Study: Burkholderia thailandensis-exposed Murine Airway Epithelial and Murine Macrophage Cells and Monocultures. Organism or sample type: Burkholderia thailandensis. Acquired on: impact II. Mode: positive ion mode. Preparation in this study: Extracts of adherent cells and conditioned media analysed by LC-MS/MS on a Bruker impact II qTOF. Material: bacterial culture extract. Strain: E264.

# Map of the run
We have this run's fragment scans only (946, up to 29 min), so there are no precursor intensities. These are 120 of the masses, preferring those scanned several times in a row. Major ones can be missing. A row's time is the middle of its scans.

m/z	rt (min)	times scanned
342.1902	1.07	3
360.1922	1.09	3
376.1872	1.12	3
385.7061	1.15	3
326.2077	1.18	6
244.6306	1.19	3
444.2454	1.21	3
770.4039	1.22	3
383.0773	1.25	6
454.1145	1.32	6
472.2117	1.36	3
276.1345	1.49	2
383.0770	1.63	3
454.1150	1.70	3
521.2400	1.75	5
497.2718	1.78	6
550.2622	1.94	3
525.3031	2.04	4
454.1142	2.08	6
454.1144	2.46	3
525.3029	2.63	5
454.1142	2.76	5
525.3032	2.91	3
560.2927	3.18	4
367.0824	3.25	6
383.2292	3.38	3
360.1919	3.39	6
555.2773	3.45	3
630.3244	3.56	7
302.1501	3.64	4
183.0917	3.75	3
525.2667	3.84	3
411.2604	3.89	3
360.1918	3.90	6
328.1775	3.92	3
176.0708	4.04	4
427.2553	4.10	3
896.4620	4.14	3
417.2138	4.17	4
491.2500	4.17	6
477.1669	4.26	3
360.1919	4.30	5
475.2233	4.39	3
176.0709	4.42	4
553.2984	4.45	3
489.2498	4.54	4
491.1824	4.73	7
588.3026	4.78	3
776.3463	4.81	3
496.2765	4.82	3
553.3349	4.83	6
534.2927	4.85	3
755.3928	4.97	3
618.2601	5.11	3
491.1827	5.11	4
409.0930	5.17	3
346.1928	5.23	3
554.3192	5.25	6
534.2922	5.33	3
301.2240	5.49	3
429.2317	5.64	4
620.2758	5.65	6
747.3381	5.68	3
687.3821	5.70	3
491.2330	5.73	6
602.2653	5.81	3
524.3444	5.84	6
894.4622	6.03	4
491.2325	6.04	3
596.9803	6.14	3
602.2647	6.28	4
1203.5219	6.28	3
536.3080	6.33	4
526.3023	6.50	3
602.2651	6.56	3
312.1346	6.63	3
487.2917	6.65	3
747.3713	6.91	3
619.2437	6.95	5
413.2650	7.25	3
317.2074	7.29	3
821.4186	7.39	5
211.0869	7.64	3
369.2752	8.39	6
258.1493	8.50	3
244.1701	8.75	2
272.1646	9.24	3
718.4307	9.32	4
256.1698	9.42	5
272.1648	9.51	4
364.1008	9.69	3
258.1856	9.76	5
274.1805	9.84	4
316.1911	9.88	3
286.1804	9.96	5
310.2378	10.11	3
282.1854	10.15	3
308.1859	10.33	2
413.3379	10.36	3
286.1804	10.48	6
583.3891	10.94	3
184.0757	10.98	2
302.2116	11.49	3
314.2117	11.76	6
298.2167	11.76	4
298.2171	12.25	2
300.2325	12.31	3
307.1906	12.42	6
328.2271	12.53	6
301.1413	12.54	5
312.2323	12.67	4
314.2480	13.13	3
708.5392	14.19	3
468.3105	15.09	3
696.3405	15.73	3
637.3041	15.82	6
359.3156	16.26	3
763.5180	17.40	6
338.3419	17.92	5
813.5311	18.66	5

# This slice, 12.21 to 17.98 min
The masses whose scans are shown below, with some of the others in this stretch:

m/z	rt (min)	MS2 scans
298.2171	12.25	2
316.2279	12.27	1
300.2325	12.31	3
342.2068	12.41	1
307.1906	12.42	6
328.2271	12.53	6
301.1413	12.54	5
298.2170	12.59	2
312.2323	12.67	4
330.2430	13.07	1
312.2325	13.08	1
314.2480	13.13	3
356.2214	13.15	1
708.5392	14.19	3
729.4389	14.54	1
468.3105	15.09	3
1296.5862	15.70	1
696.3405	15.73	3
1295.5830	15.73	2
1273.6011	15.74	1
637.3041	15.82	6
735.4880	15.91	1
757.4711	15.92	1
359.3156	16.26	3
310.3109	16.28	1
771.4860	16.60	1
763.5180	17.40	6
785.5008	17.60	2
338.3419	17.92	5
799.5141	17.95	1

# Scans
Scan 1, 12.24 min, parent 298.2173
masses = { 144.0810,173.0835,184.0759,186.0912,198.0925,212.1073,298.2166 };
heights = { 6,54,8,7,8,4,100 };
Ion C20H28NO+, likely [M+H]+ of C20H27NO; structure open. (p = 0.95). Likely class: Quinolines and derivatives.
Annotated peaks:
- 144.0810 C10H10N+
- 173.0835 C11H11NO+•
- 184.0759 C12H10NO+
- 186.0912 C12H12NO+
- 212.1073 C14H14NO+ loss of C6H14
- 298.2166 C20H28NO+ precursor
Chance of each structure for C20H27NO [M+H]+:
- 2-dec-2-enyl-3-methyl-1H-quinolin-4-one, CCCCCCCC=CCc1[nH]c2ccccc2c(=O)c1C (in silico), p=0.08
- 3-ethyl-2-non-2-enyl-1H-quinolin-4-one, CCCCCCC=CCc1[nH]c2ccccc2c(=O)c1CC, p=0.07
- 1,3-dimethyl-2-[(E)-non-2-enyl]quinolin-4-one, CCCCCCC=CCc1c(C)c(=O)c2ccccc2n1C, p=0.04
- other, p=0.81

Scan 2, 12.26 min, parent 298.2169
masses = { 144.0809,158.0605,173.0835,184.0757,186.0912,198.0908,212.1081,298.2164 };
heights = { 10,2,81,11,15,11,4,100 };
Ion C20H28NO+, likely [M+H]+ of C20H27NO; structure open. (p = 0.95). Likely class: Quinolines and derivatives.
Annotated peaks:
- 144.0809 C10H10N+
- 173.0835 C11H11NO+•
- 184.0757 C12H10NO+
- 186.0912 C12H12NO+
- 198.0908 C13H12NO+
- 298.2164 C20H28NO+ precursor
Chance of each structure for C20H27NO [M+H]+:
- 2-dec-2-enyl-3-methyl-1H-quinolin-4-one, CCCCCCCC=CCc1[nH]c2ccccc2c(=O)c1C (in silico), p=0.08
- 3-ethyl-2-non-2-enyl-1H-quinolin-4-one, CCCCCCC=CCc1[nH]c2ccccc2c(=O)c1CC, p=0.07
- 1,3-dimethyl-2-[(E)-non-2-enyl]quinolin-4-one, CCCCCCC=CCc1c(C)c(=O)c2ccccc2n1C, p=0.04
- other, p=0.81

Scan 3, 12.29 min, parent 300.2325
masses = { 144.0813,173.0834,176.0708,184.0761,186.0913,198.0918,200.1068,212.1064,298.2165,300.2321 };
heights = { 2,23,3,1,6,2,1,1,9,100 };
Ion C20H30NO+, likely [M+H]+ of C20H29NO; structure open. (p = 0.98). Likely class: Quinolines and derivatives.
Annotated peaks:
- 144.0813 C10H10N+
- 173.0834 C11H11NO+•
- 186.0913 C12H12NO+
- 200.1068 C13H14NO+
- 300.2321 C20H30NO+ precursor
Chance of each structure for C20H29NO [M+H]+:
- 2-decyl-3-methyl-1H-quinolin-4-one, CCCCCCCCCCc1[nH]c2ccccc2c(=O)c1C (in silico), p=0.19
- 2-Undecyl-4(1H)-quinolinone, CCCCCCCCCCCc1cc(=O)c2ccccc2[nH]1, p=0.04
- CCCCCCCCCCc1cc(OC)c2ccccc2n1, p=0.04
- 2-(6,7-dimethyloctyl)-3-methyl-1H-quinolin-4-one, Cc1c(CCCCCC(C)C(C)C)[nH]c2ccccc2c1=O, p=0.04
- 1-methyl-2-n-decylquinolin-4(1h)-one, CCCCCCCCCCc1cc(=O)c2ccccc2n1C, p=0.03
- other, p=0.66

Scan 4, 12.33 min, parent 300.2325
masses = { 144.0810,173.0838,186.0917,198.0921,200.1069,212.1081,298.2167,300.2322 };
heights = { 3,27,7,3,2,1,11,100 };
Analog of HMNQ (CCCCCCCCCc1nc2ccccc2c(O)c1C); mass difference +14.0157, +CH2. That gives C20H29NO ([M+H]+). Likely change: one more CH2 (methylated form or homolog). The formula is firmer than the structure.
Annotated peaks:
- 144.0810 C10H10N+
- 173.0838 C11H11NO+•
- 186.0917 C12H12NO+
- 200.1069 C13H14NO+
- 300.2322 C20H30NO+ precursor

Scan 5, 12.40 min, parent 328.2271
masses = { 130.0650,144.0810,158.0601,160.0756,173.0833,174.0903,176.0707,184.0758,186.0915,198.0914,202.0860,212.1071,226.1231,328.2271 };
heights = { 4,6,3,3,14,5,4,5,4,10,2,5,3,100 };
Best formula C21H29NO2 as [M+H]+; not identified further.
Annotated peaks:
- 130.0650 C9H8N+
- 144.0810 C10H10N+
- 158.0601 C10H8NO+
- 160.0756 C10H10NO+
- 173.0833 C11H11NO+•
- 174.0903 C11H12NO+
- 176.0707 C10H10NO2+
- 184.0758 C12H10NO+
- 186.0915 C12H12NO+
- 198.0914 C13H12NO+
- 202.0860 C12H12NO2+
- 212.1071 C14H14NO+
- 226.1231 C15H16NO+
- 328.2271 C21H30NO2+ precursor

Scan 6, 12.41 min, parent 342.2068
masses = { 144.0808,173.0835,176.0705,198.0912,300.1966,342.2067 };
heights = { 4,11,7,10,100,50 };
Ion formula C21H28NO3+; adduct and structure open. (p = 0.99). Likely class: Quinolines and derivatives.
Annotated peaks:
- 144.0808 C10H10N+
- 173.0835 C11H11NO+•
- 176.0705 C10H10NO2+
- 198.0912 C13H12NO+
- 300.1966 C19H26NO2+ loss of C2H2O
- 342.2067 C21H28NO3+ precursor

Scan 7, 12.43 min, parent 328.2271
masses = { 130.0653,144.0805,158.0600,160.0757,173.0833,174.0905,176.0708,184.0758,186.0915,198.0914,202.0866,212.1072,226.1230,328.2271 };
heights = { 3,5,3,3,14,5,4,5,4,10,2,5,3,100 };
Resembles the [M+H]+ spectrum of a known compound (CCCCCCC=CCc1c(C)c(O)c2ccccc2[n+]1[O-], m/z 300.1958); the precursor differs by +C2H4. Ion C21H30NO2+, neutral C21H29NO2. The link is tentative.
Annotated peaks:
- 130.0653 C9H8N+
- 144.0805 C10H10N+
- 158.0600 C10H8NO+
- 160.0757 C10H10NO+
- 173.0833 C11H11NO+•
- 174.0905 C11H12NO+
- 176.0708 C10H10NO2+
- 184.0758 C12H10NO+
- 186.0915 C12H12NO+
- 198.0914 C13H12NO+
- 202.0866 C12H12NO2+
- 212.1072 C14H14NO+
- 226.1230 C15H16NO+
- 328.2271 C21H30NO2+ precursor

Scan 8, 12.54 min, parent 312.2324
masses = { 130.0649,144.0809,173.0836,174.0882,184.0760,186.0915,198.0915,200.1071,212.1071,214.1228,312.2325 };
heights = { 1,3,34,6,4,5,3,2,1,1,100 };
[M+H]+ of C21H29NO; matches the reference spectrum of CCCCCCCCC=CCc1[nH]c2ccccc2c(=O)c1C. Branching and double-bond position are not determined by this spectrum.
Annotated peaks:
- 130.0649 C9H8N+
- 144.0809 C10H10N+
- 173.0836 C11H11NO+•
- 184.0760 C12H10NO+
- 186.0915 C12H12NO+
- 198.0915 C13H12NO+
- 200.1071 C13H14NO+
- 212.1071 C14H14NO+
- 214.1228 C14H16NO+ loss of C7H14
- 312.2325 C21H30NO+ precursor

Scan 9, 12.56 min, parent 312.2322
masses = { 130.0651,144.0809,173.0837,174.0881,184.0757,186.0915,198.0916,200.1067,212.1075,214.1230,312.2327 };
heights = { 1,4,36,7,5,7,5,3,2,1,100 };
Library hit: CCCCCCCCC=CCc1[nH]c2ccccc2c(=O)c1C; C21H29NO; [M+H]+. The spectrum does not place double bonds or branches.
Annotated peaks:
- 130.0651 C9H8N+
- 144.0809 C10H10N+
- 173.0837 C11H11NO+•
- 184.0757 C12H10NO+
- 186.0915 C12H12NO+
- 198.0916 C13H12NO+
- 200.1067 C13H14NO+
- 212.1075 C14H14NO+
- 214.1230 C14H16NO+ loss of C7H14
- 312.2327 C21H30NO+ precursor

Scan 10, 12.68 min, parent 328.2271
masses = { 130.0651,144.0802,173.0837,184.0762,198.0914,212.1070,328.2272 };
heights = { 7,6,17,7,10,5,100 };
Formula C21H29NO2 ([M+H]+), rings plus double bonds: 8. No structure assigned.
Annotated peaks:
- 130.0651 C9H8N+
- 144.0802 C10H10N+
- 173.0837 C11H11NO+•
- 184.0762 C12H10NO+
- 198.0914 C13H12NO+
- 212.1070 C14H14NO+
- 328.2272 C21H30NO2+ precursor

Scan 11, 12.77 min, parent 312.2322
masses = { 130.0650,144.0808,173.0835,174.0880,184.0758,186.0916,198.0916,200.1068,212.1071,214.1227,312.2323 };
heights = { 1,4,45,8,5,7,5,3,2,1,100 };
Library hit: CCCCCCCCC=CCc1[nH]c2ccccc2c(=O)c1C; C21H29NO; [M+H]+. Chain, branch and double-bond positions are not determined.
Annotated peaks:
- 130.0650 C9H8N+
- 144.0808 C10H10N+
- 173.0835 C11H11NO+•
- 184.0758 C12H10NO+
- 186.0916 C12H12NO+
- 198.0916 C13H12NO+
- 200.1068 C13H14NO+
- 212.1071 C14H14NO+
- 214.1227 C14H16NO+ loss of C7H14
- 312.2323 C21H30NO+ precursor

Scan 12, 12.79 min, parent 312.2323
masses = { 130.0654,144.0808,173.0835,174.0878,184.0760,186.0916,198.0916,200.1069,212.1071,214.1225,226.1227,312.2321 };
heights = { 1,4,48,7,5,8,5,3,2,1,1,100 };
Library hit: CCCCCCCCC=CCc1[nH]c2ccccc2c(=O)c1C; C21H29NO; [M+H]+. Branching and double-bond position are not determined by this spectrum.
Annotated peaks:
- 130.0654 C9H8N+
- 144.0808 C10H10N+
- 173.0835 C11H11NO+•
- 184.0760 C12H10NO+
- 186.0916 C12H12NO+
- 198.0916 C13H12NO+
- 200.1069 C13H14NO+
- 212.1071 C14H14NO+
- 214.1225 C14H16NO+ loss of C7H14
- 312.2321 C21H30NO+ precursor

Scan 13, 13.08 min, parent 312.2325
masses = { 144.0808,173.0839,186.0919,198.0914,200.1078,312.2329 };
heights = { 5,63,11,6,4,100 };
Ion C21H30NO+, likely [M+H]+ of C21H29NO; structure open. (p = 0.96). Likely class: Quinolines and derivatives.
Annotated peaks:
- 144.0808 C10H10N+
- 173.0839 C11H11NO+•
- 186.0919 C12H12NO+
- 198.0914 C13H12NO+
- 200.1078 C13H14NO+
- 312.2329 C21H30NO+ precursor
Chance of each structure for C21H29NO [M+H]+:
- CCCCCCC=CCCCc1cc(=O)c2ccccc2n1C (in silico), p=0.15
- CCCCCCCCC=CCc1[nH]c2ccccc2c(=O)c1C, p=0.10
- other, p=0.75

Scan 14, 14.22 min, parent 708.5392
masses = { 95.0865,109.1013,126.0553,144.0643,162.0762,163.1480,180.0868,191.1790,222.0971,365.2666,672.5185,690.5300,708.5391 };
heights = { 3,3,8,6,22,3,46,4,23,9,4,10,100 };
C41H73NO8, [M+H]+: Bacteriohopanetetrol carbapseudopentose ether or an isomer (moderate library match). CC(CCC(O)C(O)C(O)COC1C(N)C(O)C(O)C1(O)CO)C1CCC2(C)C1CCC1(C)C2CCC2C3(C)CCCC(C)(C)C3CCC21C. (Lipids and lipid-like molecules / Prenol lipids).
Annotated peaks:
- 95.0865 C7H11+
- 109.1013 C8H13+
- 126.0553 C6H8NO2+
- 162.0762 C6H12NO4+
- 163.1480 C12H19+
- 180.0868 C6H14NO5+
- 191.1790 C14H23+
- 222.0971 C8H16NO6+
- 690.5300 C41H72NO7+ loss of H2O
- 708.5391 C41H74NO8+ precursor

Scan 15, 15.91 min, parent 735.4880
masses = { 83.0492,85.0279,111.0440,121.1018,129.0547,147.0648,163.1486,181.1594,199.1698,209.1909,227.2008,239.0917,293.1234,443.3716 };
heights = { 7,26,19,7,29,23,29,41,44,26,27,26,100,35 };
Ion C38H71O13+, likely [M+H]+ of C38H70O13; structure open. (p = 0.96). Likely class: Fatty Acyls.
Annotated peaks:
- 83.0492 C5H7O+
- 85.0279 C4H5O2+
- 111.0440 C6H7O2+
- 121.1018 C9H13+
- 129.0547 C6H9O3+
- 147.0648 C6H11O4+
- 163.1486 C12H19+
- 181.1594 C12H21O+
- 199.1698 C12H23O2+
- 209.1909 C14H25O+
- 227.2008 C14H27O2+
- 239.0917 C12H15O5+
- 293.1234 C12H21O8+
Chance of each structure for C38H70O13 [M+H]+:
- CCCCCCCCCCCC(CC(=O)OC(CCCCCCCCC)CC(=O)O)OC1OC(C)C(O)C(O)C1OC1OC(C)C(O)C(O)C1O (in silico), p=0.12
- CCCCCCCCCCCC(CC(=O)O)OC(=O)CC(CCCCCCCCC)OC1OC(C)C(O)C(O)C1OC1OC(C)C(O)C(O)C1O (in silico), p=0.06
- other, p=0.82

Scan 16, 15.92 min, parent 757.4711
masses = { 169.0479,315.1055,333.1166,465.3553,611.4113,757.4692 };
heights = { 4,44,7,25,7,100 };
Comes out with scan 15, and together they fit one molecule, C38H70O13, as [M+H]+ there and [M+Na]+ here. That would make the ion C38H70NaO13+.
Annotated peaks:
- 169.0479 C6H10NaO4+
- 315.1055 C12H20NaO8+
- 465.3553 C26H50NaO5+
- 611.4113 C32H60NaO9+
- 757.4692 C38H70NaO13+ precursor

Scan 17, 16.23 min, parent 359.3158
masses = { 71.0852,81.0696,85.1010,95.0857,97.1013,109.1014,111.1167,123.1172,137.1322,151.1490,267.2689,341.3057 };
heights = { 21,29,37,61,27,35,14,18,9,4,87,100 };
C21H42O4, [M+H]+: MG 18:0 or an isomer (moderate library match). (monoacylglycerol).
Annotated peaks:
- 71.0852 C5H11+
- 81.0696 C6H9+
- 85.1010 C6H13+
- 95.0857 C7H11+
- 97.1013 C7H13+
- 109.1014 C8H13+
- 111.1167 C8H15+
- 123.1172 C9H15+
- 137.1322 C10H17+
- 151.1490 C11H19+
- 267.2689 C18H35O+ loss of C3H8O3
- 341.3057 C21H41O3+ loss of H2O

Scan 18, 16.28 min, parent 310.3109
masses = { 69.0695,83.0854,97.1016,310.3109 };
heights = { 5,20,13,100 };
Ion formula C20H40NO+; adduct and structure open. (p = 0.99).
Annotated peaks:
- 69.0695 C5H9+
- 83.0854 C6H11+
- 97.1016 C7H13+
- 310.3109 C20H40NO+ precursor

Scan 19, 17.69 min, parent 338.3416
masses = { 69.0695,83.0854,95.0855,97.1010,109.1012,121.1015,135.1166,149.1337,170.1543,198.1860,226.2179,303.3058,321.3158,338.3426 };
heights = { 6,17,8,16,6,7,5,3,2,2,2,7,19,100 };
Ion formula C22H44NO+; adduct and structure open. (p = 1.00). Likely class: Fatty Acyls.
Annotated peaks:
- 69.0695 C5H9+
- 83.0854 C6H11+
- 95.0855 C7H11+
- 97.1010 C7H13+
- 109.1012 C8H13+
- 121.1015 C9H13+
- 135.1166 C10H15+
- 170.1543 C10H20NO+
- 198.1860 C12H24NO+
- 321.3158 C22H41O+ loss of NH3
- 338.3426 C22H44NO+ precursor

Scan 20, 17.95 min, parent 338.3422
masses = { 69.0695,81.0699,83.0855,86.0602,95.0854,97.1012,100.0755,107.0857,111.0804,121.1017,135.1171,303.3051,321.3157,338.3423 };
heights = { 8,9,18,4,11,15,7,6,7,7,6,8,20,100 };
[M+H]+ of C22H43NO. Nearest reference: FA 22:1 amide; the fit is partial. (fatty acid amide).
Annotated peaks:
- 69.0695 C5H9+
- 81.0699 C6H9+
- 83.0855 C6H11+
- 95.0854 C7H11+
- 97.1012 C7H13+
- 100.0755 C5H10NO+
- 107.0857 C8H11+
- 111.0804 C7H11O+
- 121.1017 C9H13+
- 135.1171 C10H15+
- 303.3051 C22H39+ loss of H2O + NH3
- 321.3157 C22H41O+ loss of NH3
- 338.3423 C22H44NO+ precursor

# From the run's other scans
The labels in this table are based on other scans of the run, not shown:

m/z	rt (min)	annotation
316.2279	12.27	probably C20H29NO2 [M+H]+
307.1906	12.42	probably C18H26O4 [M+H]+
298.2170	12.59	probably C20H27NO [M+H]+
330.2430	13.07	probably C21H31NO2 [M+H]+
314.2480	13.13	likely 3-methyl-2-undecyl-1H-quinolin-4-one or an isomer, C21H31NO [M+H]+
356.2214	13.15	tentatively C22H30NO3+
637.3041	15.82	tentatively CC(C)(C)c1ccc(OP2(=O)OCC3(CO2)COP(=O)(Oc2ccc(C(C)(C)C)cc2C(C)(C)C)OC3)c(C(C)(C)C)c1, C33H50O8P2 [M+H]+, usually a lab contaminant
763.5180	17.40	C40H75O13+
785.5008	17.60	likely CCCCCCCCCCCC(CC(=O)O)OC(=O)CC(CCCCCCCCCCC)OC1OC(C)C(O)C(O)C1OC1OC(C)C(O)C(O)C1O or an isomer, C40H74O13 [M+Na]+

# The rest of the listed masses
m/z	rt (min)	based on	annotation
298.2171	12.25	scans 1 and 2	probably C20H27NO [M+H]+
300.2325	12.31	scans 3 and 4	probably C20H29NO [M+H]+
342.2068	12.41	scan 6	C21H28NO3+
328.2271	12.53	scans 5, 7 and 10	probably C21H29NO2 [M+H]+
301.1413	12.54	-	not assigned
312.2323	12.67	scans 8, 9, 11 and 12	putatively CCCCCCCCC=CCc1[nH]c2ccccc2c(=O)c1C or an isomer, C21H29NO [M+H]+
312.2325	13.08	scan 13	probably C21H29NO [M+H]+
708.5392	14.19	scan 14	tentatively Bacteriohopanetetrol carbapseudopentose ether or an isomer, C41H73NO8 [M+H]+
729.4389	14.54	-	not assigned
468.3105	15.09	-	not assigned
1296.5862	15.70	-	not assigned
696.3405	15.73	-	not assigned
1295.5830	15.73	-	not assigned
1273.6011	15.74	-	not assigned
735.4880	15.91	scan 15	probably C38H70O13 [M+H]+
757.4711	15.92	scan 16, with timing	probably [M+Na]+ of the molecule that gives 735.4880 (C38H70O13)
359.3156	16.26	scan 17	tentatively MG 18:0 or an isomer, C21H42O4 [M+H]+
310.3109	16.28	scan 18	C20H40NO+
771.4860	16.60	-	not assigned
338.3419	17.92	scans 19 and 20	tentatively FA 22:1 amide or an isomer, C22H43NO [M+H]+, usually a lab contaminant
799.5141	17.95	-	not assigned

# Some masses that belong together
- At 15.91 min, 2 masses probably come from one molecule, C38H70O13: 735.4880 [M+H]+ and 757.4711 [M+Na]+.